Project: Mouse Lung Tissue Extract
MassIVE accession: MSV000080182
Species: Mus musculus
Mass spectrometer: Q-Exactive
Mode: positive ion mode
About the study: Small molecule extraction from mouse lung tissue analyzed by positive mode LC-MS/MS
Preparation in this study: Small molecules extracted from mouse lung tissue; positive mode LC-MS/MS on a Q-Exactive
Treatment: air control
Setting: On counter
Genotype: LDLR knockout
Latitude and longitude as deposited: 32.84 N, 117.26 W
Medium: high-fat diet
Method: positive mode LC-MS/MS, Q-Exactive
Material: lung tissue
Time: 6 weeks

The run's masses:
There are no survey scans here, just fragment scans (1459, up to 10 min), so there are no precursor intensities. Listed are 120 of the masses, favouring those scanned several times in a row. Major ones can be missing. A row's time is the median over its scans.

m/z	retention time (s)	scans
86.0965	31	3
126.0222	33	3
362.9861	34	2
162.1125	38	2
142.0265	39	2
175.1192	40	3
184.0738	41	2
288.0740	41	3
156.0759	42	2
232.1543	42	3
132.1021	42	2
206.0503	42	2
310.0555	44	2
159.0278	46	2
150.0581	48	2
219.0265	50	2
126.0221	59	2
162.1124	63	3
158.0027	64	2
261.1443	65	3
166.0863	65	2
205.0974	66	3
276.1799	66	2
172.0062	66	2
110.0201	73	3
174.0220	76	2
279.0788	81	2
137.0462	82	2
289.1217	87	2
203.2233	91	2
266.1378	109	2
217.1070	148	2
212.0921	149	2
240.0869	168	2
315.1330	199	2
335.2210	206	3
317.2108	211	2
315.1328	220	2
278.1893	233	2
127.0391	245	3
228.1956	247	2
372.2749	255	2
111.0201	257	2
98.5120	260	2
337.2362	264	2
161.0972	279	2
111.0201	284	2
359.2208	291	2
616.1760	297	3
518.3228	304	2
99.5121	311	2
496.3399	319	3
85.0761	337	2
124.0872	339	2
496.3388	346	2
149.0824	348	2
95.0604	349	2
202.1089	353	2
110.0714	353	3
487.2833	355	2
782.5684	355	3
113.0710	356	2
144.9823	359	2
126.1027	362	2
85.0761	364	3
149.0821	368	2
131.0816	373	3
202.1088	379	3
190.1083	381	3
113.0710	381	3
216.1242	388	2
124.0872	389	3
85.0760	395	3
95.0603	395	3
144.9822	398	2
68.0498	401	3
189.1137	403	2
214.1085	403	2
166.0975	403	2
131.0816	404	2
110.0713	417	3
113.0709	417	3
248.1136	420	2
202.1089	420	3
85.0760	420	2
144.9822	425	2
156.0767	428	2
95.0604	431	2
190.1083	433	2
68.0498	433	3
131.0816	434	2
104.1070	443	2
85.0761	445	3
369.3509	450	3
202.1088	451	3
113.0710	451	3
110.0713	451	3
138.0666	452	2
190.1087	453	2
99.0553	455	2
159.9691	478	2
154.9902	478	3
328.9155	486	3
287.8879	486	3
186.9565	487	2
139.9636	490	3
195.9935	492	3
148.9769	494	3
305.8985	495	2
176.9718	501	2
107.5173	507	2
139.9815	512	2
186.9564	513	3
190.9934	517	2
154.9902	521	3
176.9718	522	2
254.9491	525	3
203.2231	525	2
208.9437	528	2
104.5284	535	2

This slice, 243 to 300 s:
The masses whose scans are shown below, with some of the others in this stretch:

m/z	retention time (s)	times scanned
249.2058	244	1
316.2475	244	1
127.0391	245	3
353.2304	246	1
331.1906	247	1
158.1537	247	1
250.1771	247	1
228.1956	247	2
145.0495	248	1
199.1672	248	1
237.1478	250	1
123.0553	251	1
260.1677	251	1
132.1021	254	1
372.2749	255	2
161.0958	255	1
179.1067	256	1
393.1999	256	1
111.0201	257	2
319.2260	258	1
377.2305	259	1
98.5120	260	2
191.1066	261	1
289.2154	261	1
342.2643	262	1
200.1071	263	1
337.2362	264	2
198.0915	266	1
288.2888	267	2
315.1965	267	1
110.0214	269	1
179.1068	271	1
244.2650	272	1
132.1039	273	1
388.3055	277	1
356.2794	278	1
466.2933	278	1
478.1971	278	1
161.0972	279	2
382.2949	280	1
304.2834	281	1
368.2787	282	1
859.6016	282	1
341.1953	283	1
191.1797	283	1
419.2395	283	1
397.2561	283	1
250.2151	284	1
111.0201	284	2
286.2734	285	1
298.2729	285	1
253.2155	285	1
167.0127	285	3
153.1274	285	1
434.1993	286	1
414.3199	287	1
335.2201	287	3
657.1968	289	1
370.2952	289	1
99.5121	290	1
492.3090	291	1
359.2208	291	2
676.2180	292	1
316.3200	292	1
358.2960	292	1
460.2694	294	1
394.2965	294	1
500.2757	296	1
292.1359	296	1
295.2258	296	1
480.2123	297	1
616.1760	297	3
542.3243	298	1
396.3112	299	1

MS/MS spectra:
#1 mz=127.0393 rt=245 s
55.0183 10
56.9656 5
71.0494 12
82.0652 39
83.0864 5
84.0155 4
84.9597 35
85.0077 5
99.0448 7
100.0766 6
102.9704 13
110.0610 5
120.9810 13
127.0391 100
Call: The ion is C6H7O3+. This ion alone may not settle the call.

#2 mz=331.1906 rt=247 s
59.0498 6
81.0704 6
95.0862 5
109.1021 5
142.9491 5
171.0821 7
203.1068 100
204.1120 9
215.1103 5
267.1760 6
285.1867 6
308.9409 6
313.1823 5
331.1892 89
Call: [M+H]+ of C20H26O4; best candidate, uncertain: 15-Hydroxy-7-oxodehydroabietic acid, CC(C)(O)c1ccc2c(c1)C(=O)CC1C(C)(C(=O)O)CCCC21C.
Ranked candidates for C20H26O4 [M+H]+: 15-Hydroxy-7-oxodehydroabietic acid, CC(C)(O)c1ccc2c(c1)C(=O)CC1C(C)(C(=O)O)CCCC21C, p=59%; something else, p=41%
Peaks: 59.0498: C3H7O+; 81.0704: C6H9+; 95.0862: C7H11+; 109.1021: C8H13+; 203.1068: C13H15O2+; 267.1760: C19H23O+ loss of CH2O2 + H2O; 285.1867: C19H25O2+ loss of CH2O2; 313.1823: C20H25O3+ loss of H2O; 331.1892: precursor

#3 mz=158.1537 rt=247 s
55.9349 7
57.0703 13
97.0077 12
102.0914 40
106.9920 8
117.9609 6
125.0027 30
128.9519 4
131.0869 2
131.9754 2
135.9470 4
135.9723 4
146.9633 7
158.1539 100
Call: Likely formula C9H19NO ([M+H]+, ion C9H20NO+).

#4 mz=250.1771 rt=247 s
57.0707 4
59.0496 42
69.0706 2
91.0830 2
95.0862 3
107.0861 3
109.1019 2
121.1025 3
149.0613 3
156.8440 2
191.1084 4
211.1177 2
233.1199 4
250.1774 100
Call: Tentatively 13-aminotridec-8-enoic acid, NCCCCC=CCCCCCCC(=O)O or a related isomer (C13H25NO2, [M+Na]+). This ion alone may not settle the call.
Peaks: 57.0707: C4H9+; 59.0496: C3H7O+; 69.0706: C5H9+; 95.0862: C7H11+; 107.0861: C8H11+; 109.1019: C8H13+; 121.1025: C9H13+; 250.1774: precursor

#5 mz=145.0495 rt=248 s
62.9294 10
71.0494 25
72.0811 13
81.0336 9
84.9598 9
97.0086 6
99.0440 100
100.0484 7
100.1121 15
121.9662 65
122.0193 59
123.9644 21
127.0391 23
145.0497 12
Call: The ion is C6H9O4+. Much of the strong signal is not assigned to this ion.

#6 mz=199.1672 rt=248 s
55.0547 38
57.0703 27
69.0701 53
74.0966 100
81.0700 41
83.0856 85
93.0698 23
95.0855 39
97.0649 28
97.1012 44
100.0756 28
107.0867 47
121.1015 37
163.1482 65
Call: The ion is C12H23O2+.
Peaks: 55.0547: C4H7+; 57.0703: C4H9+; 69.0701: C5H9+; 81.0700: C6H9+; 83.0856: C6H11+; 93.0698: C7H9+; 95.0855: C7H11+; 97.0649: C6H9O+; 97.1012: C7H13+; 107.0867: C8H11+; 121.1015: C9H13+; 163.1482: C12H19+ loss of 2 H2O

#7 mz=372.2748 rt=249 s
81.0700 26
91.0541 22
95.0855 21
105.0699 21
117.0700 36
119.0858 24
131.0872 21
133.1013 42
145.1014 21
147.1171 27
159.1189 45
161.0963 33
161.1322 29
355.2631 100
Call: The ion is C20H38NO5+.
Peaks: 81.0700: C6H9+; 91.0541: C7H7+; 95.0855: C7H11+; 105.0699: C8H9+; 117.0700: C9H9+; 119.0858: C9H11+; 133.1013: C10H13+; 145.1014: C11H13+; 147.1171: C11H15+; 161.0963: C11H13O+; 161.1322: C12H17+

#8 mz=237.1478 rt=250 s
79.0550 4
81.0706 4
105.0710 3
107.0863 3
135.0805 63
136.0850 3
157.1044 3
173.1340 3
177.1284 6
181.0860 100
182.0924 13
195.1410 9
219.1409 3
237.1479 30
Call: The ion is C14H21O3+.
Peaks: 79.0550: C6H7+; 81.0706: C6H9+; 135.0805: C9H11O+; 177.1284: C12H17O+ loss of C2H4O2; 181.0860: C10H13O3+ loss of C4H8; 182.0924: C10H14O3+•; 237.1479: precursor

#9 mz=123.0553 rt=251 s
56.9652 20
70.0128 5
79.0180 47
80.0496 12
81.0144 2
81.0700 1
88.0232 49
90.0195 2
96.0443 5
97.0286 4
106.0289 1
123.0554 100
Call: Likely formula C6H6N2O ([M+H]+, ion C6H7N2O+).

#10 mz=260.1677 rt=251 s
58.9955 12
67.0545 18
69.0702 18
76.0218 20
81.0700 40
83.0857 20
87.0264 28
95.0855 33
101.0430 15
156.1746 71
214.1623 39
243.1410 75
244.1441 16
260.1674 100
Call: [M+H]+ of C13H25NO2S; best candidate, uncertain: 2-nonyl-1,3-thiazolidine-4-carboxylic acid, CCCCCCCCCC1NC(C(=O)O)CS1.
Ranked candidates for C13H25NO2S [M+H]+: 2-nonyl-1,3-thiazolidine-4-carboxylic acid, CCCCCCCCCC1NC(C(=O)O)CS1, p=57%; something else, p=43%
Peaks: 58.9955: C2H3S+; 67.0545: C5H7+; 69.0702: C5H9+; 76.0218: C2H6NS+; 81.0700: C6H9+; 83.0857: C6H11+; 87.0264: C4H7S+; 95.0855: C7H11+; 101.0430: C5H9S+; 156.1746: C10H22N+; 214.1623: C12H24NS+ loss of CH2O2; 243.1410: C13H23O2S+ loss of NH3; 260.1674: precursor

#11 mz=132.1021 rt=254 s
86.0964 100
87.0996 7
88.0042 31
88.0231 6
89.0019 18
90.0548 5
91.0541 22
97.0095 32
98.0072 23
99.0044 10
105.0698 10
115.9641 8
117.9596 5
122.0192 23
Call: Likely formula C6H13NO2 ([M+H]+, ion C6H14NO2+). Much of the strong signal is not assigned to this ion.

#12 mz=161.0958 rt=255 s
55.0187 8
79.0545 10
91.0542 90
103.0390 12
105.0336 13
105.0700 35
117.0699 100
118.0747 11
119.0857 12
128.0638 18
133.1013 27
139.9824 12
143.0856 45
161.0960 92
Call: The ion is C11H13O+.
Peaks: 55.0187: C3H3O+; 79.0545: C6H7+ loss of C5H6O; 91.0542: C7H7+ loss of C4H6O; 105.0336: C7H5O+ loss of C4H8; 105.0700: C8H9+ loss of C3H4O; 117.0699: C9H9+ loss of C2H4O; 119.0857: C9H11+ loss of C2H2O; 133.1013: C10H13+ loss of CO; 143.0856: C11H11+ loss of H2O; 161.0960: precursor

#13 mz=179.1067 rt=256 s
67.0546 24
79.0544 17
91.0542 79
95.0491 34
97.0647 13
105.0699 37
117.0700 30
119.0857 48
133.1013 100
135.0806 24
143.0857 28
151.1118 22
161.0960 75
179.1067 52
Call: The ion is C11H15O2+.
Peaks: 67.0546: C5H7+; 79.0544: C6H7+; 91.0542: C7H7+ loss of C4H8O2; 95.0491: C6H7O+ loss of C5H8O; 97.0647: C6H9O+ loss of C5H6O; 105.0699: C8H9+ loss of C3H6O2; 117.0700: C9H9+ loss of C2H6O2; 119.0857: C9H11+ loss of C2H4O2; 133.1013: C10H13+ loss of CH2O2; 135.0806: C9H11O+ loss of C2H4O; 143.0857: C11H11+ loss of 2 H2O; 151.1118: C10H15O+ loss of CO; 161.0960: C11H13O+ loss of H2O; 179.1067: precursor

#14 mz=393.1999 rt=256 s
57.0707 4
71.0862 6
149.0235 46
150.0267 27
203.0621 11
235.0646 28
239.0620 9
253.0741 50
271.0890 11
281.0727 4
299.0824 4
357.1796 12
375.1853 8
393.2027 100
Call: Candidate ion formulas, none certain: C21H27F2N2O3+ 0.86. The first would be C21H26F2N2O3 as [M+H]+. Under C21H27F2N2O3+: peaks explained: 375.1853 C21H25F2N2O2+, 357.1796 C21H23F2N2O+, 281.0727 C13H11F2N2O3+, 271.0890 C12H13F2N2O3+, 239.0620 C11H9F2N2O2+, 149.0235 C8H5O3+, 71.0862 C5H11+, 57.0707 C4H9+. Mass differences fit 2 H2O to 357.1796.

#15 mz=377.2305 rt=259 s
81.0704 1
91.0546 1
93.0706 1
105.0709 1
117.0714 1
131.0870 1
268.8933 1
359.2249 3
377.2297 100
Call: The ion is C20H34NaO5+. This scan alone may not settle the call.

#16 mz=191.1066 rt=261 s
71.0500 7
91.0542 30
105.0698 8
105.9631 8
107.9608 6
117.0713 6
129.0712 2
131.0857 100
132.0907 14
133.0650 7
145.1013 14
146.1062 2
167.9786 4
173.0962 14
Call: The ion is C12H15O2+.
Peaks: 71.0500: C4H7O+; 91.0542: C7H7+; 105.0698: C8H9+ loss of C4H6O2; 131.0857: C10H11+ loss of C2H4O2; 133.0650: C9H9O+ loss of C3H6O; 145.1013: C11H13+ loss of CH2O2; 173.0962: C12H13O+ loss of H2O

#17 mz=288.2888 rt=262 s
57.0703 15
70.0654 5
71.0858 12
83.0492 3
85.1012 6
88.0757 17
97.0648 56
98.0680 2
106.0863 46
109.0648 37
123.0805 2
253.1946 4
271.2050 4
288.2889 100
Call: The ion is C17H38NO2+. Class: Fatty Acyls.
Peaks: 57.0703: C4H9+; 71.0858: C5H11+; 83.0492: C5H7O+; 85.1012: C6H13+; 97.0648: C6H9O+; 288.2889: precursor

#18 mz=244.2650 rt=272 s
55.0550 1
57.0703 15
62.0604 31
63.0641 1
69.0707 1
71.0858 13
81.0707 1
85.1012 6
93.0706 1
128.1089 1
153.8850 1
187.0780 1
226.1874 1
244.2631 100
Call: Likely formula C15H33NO ([M+H]+, ion C15H34NO+).
Ranked candidates for C15H33NO [M+H]+: 2-(tridecan-2-ylamino)ethanol, CCCCCCCCCCCC(C)NCCO, p=16%; something else, p=84%
Peaks: 57.0703: C4H9+; 62.0604: C2H8NO+; 71.0858: C5H11+; 85.1012: C6H13+; 244.2631: precursor

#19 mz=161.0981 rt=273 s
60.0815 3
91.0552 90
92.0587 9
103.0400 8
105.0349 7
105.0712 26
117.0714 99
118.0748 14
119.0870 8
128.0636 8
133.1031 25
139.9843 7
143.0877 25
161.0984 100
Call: Mass differences fit H2O to 143.0877, CO to 133.1031. Fragments with one fitting formula: 91.0552 C7H7+. Possible markers: 91.0552 (benzyl or tropylium).

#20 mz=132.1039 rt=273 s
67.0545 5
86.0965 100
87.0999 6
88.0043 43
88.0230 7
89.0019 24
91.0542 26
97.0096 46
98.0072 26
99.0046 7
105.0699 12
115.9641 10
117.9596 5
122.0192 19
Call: Fragments with one fitting formula: 86.0965 C5H12N+. Possible markers: 86.0965 (leucine or isoleucine immonium).

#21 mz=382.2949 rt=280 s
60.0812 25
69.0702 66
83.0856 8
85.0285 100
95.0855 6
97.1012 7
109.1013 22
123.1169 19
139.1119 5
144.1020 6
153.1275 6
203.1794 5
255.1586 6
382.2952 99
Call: The ion is C22H40NO4+.
Peaks: 60.0812: C3H10N+; 69.0702: C5H9+; 83.0856: C6H11+; 85.0285: C4H5O2+; 95.0855: C7H11+; 97.1012: C7H13+; 109.1013: C8H13+; 123.1169: C9H15+; 139.1119: C9H15O+; 144.1020: C7H14NO2+; 153.1275: C10H17O+; 203.1794: C15H23+; 255.1586: C14H23O4+; 382.2952: precursor

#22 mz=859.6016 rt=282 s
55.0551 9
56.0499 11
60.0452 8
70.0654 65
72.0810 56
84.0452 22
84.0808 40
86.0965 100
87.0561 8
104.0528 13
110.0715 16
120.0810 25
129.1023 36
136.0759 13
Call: Fragments with one fitting formula: 120.0810 C8H10N+, 87.0561 C3H7N2O+, 86.0965 C5H12N+, 84.0808 C5H10N+, 84.0452 C4H6NO+, 72.0810 C4H10N+, 70.0654 C4H8N+, 60.0452 C2H6NO+, 56.0499 C3H6N+, 55.0551 C4H7+. Possible markers: 120.0810 (phenylalanine immonium), 86.0965 (leucine or isoleucine immonium), 84.0808 (lysine or pipecolate immonium).

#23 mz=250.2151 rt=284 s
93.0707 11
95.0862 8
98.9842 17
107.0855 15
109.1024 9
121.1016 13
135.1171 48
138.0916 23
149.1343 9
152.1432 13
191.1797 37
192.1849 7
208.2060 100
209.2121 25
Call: The ion is C16H28NO+.
Peaks: 93.0707: C7H9+; 95.0862: C7H11+; 107.0855: C8H11+; 109.1024: C8H13+; 121.1016: C9H13+; 135.1171: C10H15+; 138.0916: C8H12NO+; 152.1432: C10H18N+ loss of C6H10O; 191.1797: C14H23+ loss of C2H5NO; 208.2060: C14H26N+ loss of C2H2O

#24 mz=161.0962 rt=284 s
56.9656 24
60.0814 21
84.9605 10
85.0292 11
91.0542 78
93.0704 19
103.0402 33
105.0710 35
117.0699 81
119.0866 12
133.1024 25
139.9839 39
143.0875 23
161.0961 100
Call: The ion is C11H13O+.
Peaks: 91.0542: C7H7+ loss of C4H6O; 93.0704: C7H9+ loss of C4H4O; 105.0710: C8H9+ loss of C3H4O; 117.0699: C9H9+ loss of C2H4O; 119.0866: C9H11+ loss of C2H2O; 133.1024: C10H13+ loss of CO; 161.0961: precursor

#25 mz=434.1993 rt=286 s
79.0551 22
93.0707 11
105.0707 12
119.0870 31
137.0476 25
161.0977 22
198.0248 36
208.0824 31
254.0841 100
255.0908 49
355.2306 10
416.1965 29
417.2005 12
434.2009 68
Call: Fragments with one fitting formula: 105.0707 C8H9+, 93.0707 C7H9+, 79.0551 C6H7+.

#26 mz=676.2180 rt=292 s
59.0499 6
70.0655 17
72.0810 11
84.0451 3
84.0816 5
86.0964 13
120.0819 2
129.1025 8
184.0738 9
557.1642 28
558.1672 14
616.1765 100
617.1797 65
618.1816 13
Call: Fragments with one fitting formula: 86.0964 C5H12N+, 72.0810 C4H10N+, 70.0655 C4H8N+, 59.0499 C3H7O+. Possible markers: 70.0655 (proline immonium).

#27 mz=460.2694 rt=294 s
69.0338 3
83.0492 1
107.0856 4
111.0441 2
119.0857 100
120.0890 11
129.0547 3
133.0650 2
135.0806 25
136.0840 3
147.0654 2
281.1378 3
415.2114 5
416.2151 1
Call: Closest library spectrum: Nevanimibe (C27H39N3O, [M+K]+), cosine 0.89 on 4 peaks; too weak to name it. Fragments with one fitting formula: 119.0857 C9H11+.

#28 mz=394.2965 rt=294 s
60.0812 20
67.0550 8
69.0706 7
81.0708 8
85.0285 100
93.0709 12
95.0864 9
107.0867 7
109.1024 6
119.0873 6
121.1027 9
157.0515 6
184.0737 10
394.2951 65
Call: The ion is C23H40NO4+.
Peaks: 60.0812: C3H10N+; 67.0550: C5H7+; 69.0706: C5H9+; 81.0708: C6H9+; 85.0285: C4H5O2+; 93.0709: C7H9+; 95.0864: C7H11+; 107.0867: C8H11+; 109.1024: C8H13+; 394.2951: precursor

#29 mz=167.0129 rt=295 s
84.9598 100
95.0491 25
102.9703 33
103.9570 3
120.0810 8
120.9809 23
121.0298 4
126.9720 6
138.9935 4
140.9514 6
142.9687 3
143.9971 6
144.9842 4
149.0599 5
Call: Reads as inorganic or metal-containing ion.

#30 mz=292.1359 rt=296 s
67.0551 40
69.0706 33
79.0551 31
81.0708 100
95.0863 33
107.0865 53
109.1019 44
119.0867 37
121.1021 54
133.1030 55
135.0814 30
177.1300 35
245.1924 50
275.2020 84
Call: Fragments with one fitting formula: 135.0814 C9H11O+, 121.1021 C9H13+, 119.0867 C9H11+, 109.1019 C8H13+, 107.0865 C8H11+, 95.0863 C7H11+, 81.0708 C6H9+, 79.0551 C6H7+, 69.0706 C5H9+, 67.0551 C5H7+.

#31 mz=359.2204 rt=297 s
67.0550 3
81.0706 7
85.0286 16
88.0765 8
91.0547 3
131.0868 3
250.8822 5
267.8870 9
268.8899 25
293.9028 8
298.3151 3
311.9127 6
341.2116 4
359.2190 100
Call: The ion is C20H32NaO4+. This scan alone may not settle the call.

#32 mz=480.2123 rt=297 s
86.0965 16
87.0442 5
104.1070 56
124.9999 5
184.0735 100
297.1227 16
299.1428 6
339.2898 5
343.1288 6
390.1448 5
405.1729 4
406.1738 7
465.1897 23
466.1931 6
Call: Fragments with one fitting formula: 104.1070 C5H14NO+, 87.0442 C4H7O2+, 86.0965 C5H12N+. Possible markers: 104.1070 (choline).

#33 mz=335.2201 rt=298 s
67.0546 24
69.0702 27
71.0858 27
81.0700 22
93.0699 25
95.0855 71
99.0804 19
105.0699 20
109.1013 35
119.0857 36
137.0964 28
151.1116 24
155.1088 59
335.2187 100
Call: Fragments with one fitting formula: 119.0857 C9H11+, 109.1013 C8H13+, 105.0699 C8H9+, 95.0855 C7H11+, 93.0699 C7H9+, 81.0700 C6H9+, 71.0858 C5H11+, 69.0702 C5H9+, 67.0546 C5H7+.

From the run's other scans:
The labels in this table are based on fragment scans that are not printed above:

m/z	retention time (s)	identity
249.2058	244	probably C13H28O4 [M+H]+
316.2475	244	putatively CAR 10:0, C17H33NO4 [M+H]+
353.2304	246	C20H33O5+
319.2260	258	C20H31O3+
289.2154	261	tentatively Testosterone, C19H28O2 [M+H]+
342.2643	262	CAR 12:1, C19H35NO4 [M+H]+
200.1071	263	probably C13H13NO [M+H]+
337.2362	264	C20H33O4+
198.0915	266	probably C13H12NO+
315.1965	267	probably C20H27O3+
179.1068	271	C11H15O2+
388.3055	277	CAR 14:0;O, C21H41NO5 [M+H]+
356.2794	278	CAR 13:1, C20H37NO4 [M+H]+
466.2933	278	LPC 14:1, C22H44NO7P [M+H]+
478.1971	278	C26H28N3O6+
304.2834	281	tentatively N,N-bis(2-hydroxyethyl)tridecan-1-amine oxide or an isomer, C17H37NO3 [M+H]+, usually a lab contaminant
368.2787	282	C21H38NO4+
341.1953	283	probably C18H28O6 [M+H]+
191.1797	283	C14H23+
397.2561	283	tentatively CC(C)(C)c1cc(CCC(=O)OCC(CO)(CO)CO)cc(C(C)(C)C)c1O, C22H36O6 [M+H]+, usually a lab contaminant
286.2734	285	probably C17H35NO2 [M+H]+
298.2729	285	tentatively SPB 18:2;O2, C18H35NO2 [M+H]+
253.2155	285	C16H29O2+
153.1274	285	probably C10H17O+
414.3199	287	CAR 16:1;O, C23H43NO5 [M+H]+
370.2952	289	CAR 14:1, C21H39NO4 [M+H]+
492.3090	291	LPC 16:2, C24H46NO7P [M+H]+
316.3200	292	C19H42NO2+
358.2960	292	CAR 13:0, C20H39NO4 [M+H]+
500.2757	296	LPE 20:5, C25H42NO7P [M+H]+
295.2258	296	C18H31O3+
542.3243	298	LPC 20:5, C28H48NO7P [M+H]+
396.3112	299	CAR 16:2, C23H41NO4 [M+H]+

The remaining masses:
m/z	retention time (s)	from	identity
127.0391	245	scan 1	probably C6H7O3+
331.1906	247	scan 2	tentatively 15-Hydroxy-7-oxodehydroabietic acid, C20H26O4 [M+H]+
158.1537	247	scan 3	probably C9H19NO [M+H]+
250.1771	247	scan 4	tentatively 13-aminotridec-8-enoic acid or an isomer, C13H25NO2 [M+Na]+
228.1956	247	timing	probably [M+H]+ of the molecule that gives 250.1771 (tentatively 13-aminotridec-8-enoic acid or an isomer)
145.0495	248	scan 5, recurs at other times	probably C6H9O4+ (the spectrum may be mixed) (perhaps background, or a peak's tail)
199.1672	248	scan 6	C12H23O2+
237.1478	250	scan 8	C14H21O3+
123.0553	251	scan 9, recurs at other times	probably C6H6N2O [M+H]+ (perhaps background, or a peak's tail)
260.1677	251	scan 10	tentatively 2-nonyl-1,3-thiazolidine-4-carboxylic acid, C13H25NO2S [M+H]+
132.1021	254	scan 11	probably C6H13NO2 [M+H]+ (the spectrum may be mixed)
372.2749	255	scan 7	C20H38NO5+
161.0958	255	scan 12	C11H13O+
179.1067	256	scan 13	C11H15O2+
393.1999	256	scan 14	unlabelled
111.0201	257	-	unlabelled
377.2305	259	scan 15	probably C20H34NaO5+
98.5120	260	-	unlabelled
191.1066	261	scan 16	C12H15O2+
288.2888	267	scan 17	C17H38NO2+
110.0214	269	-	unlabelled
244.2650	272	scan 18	probably C15H33NO [M+H]+
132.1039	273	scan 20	unlabelled
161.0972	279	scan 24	C11H13O+
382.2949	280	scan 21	C22H40NO4+
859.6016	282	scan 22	unlabelled
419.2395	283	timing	probably [M+Na]+ of the molecule that gives 397.2561 (C22H36O6), usually a lab contaminant
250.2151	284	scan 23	C16H28NO+
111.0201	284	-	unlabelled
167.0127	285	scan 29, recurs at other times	probably an inorganic or metal-containing ion (perhaps background, or a peak's tail)
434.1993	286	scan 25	unlabelled
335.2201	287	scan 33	unlabelled
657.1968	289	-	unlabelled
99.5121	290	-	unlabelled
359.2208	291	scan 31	probably C20H32NaO4+
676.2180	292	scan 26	unlabelled
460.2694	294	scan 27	unlabelled
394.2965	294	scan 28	C23H40NO4+
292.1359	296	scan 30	unlabelled
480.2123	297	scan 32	unlabelled
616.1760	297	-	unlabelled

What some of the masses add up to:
- At 247 s, 2 masses probably come from one molecule, tentatively 13-aminotridec-8-enoic acid or an isomer (C13H25NO2): 250.1771 [M+Na]+ and 228.1956 [M+H]+.
- At 283 s, 2 masses probably come from one molecule, tentatively CC(C)(C)c1cc(CCC(=O)OCC(CO)(CO)CO)cc(C(C)(C)C)c1O (C22H36O6), usually a lab contaminant: 397.2561 [M+H]+ and 419.2395 [M+Na]+.